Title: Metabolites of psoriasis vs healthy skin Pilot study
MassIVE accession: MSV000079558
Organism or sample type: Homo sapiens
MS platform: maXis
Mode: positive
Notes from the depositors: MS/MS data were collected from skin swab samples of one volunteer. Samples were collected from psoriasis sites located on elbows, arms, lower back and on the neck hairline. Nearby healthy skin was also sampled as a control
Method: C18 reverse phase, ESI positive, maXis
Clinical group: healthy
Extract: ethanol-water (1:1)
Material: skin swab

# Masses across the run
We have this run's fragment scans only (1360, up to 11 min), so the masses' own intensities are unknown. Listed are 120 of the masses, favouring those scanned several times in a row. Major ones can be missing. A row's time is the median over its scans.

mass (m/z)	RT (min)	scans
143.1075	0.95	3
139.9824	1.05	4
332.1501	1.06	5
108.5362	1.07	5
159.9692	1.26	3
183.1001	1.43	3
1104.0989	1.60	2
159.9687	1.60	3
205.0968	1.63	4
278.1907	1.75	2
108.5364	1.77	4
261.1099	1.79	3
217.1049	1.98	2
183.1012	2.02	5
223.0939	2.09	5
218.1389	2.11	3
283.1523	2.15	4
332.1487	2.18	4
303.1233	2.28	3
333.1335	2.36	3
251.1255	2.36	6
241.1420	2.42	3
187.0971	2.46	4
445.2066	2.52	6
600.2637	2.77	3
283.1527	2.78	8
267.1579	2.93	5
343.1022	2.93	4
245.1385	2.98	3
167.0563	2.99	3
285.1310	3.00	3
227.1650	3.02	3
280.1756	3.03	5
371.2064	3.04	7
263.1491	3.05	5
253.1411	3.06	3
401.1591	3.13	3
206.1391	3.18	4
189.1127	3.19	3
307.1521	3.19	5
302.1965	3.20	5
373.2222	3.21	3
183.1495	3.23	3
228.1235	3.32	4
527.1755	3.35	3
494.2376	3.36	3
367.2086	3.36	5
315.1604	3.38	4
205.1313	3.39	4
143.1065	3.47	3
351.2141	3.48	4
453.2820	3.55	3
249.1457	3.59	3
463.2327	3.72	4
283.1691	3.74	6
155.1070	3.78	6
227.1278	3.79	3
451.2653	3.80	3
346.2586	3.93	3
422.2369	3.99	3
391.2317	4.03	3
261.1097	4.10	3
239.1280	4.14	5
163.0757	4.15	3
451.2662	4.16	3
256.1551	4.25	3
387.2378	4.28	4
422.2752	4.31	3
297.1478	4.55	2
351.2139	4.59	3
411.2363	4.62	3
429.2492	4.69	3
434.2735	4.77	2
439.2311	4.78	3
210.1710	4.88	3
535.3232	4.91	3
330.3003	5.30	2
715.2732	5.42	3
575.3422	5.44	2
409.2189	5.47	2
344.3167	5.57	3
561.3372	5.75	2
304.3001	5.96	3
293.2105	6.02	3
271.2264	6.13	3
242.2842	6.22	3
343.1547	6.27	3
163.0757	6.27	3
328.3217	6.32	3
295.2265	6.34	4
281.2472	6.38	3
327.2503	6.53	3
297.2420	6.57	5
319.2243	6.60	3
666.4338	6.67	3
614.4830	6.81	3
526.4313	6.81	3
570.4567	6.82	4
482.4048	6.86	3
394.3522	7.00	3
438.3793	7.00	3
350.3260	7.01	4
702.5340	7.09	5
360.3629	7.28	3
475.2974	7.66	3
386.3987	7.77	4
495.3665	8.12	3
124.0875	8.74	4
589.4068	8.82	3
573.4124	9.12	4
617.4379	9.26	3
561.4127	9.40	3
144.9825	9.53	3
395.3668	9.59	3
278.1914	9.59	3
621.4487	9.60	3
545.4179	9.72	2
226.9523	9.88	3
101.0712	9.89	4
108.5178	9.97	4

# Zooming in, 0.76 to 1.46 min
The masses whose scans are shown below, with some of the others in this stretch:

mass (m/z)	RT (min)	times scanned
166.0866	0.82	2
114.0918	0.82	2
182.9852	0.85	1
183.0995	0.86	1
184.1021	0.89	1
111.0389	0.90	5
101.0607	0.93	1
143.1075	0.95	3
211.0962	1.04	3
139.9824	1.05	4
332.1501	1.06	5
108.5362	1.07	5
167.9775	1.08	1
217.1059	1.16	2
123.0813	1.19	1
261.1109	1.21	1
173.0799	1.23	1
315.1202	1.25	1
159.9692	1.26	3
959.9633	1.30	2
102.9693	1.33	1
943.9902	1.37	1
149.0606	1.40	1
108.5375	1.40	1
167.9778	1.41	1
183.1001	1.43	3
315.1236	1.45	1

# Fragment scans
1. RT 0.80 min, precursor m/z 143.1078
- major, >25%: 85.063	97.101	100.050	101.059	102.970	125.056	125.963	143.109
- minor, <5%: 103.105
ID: Losses from the precursor: CH2O2 to 97.101. Fragments with one fitting formula: 97.101 C7H13+. No formula scored well. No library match.

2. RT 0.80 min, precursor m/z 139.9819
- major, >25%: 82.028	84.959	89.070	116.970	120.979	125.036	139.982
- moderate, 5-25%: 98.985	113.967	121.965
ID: Likely inorganic or metal-containing ion. Confidence 0.65.

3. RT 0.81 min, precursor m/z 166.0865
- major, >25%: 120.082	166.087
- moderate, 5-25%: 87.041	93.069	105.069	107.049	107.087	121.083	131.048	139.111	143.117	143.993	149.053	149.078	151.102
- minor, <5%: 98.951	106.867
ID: The ion is C9H12NO2+.

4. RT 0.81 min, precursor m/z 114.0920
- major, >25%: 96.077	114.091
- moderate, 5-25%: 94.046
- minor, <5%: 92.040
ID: Ion formula probably C6H12NO+. This scan alone may not settle the call.

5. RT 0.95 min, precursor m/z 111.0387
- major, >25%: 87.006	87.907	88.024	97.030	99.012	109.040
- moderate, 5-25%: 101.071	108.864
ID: No formula scored well. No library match.

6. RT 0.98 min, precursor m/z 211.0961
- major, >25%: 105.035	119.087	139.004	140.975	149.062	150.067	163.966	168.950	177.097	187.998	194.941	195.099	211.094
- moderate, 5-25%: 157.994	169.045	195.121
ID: Ion formula probably C11H15O4+. This scan alone may not settle the call. Some main peaks are unassigned, so the spectrum may be mixed.

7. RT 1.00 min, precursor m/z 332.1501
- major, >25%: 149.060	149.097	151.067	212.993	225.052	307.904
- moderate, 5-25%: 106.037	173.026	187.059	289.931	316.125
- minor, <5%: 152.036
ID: Ion formula probably C18H22NO5+. This scan alone may not settle the call.

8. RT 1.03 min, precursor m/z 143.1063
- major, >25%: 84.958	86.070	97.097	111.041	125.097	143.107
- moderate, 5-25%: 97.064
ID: The ion is C8H15O2+. This scan alone may not settle the call.

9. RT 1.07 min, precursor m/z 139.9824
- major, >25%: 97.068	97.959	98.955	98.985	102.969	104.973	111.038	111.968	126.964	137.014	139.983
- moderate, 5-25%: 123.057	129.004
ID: Likely inorganic or metal-containing ion. Confidence 0.65.

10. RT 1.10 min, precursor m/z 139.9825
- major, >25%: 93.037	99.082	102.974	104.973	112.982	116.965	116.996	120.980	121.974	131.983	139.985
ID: Likely inorganic or metal-containing ion. Confidence 0.65.

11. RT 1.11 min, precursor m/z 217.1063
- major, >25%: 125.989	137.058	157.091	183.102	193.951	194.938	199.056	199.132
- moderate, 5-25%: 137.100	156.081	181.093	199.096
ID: Losses from the precursor: H2O to 199.096. No formula scored well. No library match.

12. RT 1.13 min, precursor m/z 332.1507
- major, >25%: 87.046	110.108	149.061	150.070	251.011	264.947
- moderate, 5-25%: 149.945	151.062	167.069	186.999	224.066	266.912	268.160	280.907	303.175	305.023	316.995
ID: Ion formula probably C18H22NO5+. This scan alone may not settle the call. Some main peaks are unassigned, so the spectrum may be mixed.

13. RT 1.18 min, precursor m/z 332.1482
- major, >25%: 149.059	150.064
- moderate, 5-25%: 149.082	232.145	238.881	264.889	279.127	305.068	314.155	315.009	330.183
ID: Ion formula probably C18H22NO5+. This scan alone may not settle the call.

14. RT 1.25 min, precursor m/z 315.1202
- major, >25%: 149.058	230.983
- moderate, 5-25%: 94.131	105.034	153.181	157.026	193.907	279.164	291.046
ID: Ion formula probably C16H20NaO5+. Confidence 0.61.
Fragment ions:
  105.034: C7H5O+
  149.058: C7H10NaO2+
  157.026: C8H6NaO2+

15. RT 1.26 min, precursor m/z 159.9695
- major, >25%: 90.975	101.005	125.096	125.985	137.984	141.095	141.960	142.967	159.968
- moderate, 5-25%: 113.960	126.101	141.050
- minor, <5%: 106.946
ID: Losses from the precursor: H2O to 141.960. No formula scored well. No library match.

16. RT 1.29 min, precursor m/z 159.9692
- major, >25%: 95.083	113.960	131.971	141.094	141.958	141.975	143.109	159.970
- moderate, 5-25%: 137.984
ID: Likely inorganic or metal-containing ion. Confidence 0.65.

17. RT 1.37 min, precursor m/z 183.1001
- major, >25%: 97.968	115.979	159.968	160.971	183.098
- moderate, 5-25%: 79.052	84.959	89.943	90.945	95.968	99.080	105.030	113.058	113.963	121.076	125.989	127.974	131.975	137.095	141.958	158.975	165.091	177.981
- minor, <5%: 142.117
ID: Losses from the precursor: CH2O2 to 137.095. Fragments with one fitting formula: 121.076 C7H9N2+. No formula scored well. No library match.

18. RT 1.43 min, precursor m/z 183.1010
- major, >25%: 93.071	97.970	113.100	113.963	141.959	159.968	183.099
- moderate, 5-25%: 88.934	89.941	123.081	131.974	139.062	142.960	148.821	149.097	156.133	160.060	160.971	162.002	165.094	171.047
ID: Likely inorganic or metal-containing ion. This scan alone may not settle the call. Confidence 0.78.

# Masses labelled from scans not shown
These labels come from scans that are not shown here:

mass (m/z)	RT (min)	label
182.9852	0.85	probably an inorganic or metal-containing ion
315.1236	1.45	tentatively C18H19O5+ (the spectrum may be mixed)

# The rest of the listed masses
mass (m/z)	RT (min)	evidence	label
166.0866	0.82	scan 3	probably C9H12NO2+
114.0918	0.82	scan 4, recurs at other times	tentatively C6H12NO+ (perhaps background, or a peak's tail)
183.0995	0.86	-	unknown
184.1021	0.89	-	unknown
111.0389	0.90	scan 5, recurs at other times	unknown (perhaps background, or a peak's tail)
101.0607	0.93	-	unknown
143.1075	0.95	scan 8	probably C8H15O2+
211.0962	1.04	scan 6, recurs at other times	tentatively C11H15O4+ (the spectrum may be mixed) (perhaps background, or a peak's tail)
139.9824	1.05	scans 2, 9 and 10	probably an inorganic or metal-containing ion
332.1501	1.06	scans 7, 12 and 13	tentatively C18H22NO5+
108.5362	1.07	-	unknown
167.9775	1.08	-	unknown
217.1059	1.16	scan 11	unknown
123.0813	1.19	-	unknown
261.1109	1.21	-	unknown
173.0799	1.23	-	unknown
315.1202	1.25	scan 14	tentatively C16H20NaO5+
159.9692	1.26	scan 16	probably an inorganic or metal-containing ion
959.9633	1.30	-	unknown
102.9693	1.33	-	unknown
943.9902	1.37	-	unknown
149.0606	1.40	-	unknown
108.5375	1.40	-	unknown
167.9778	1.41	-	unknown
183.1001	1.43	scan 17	unknown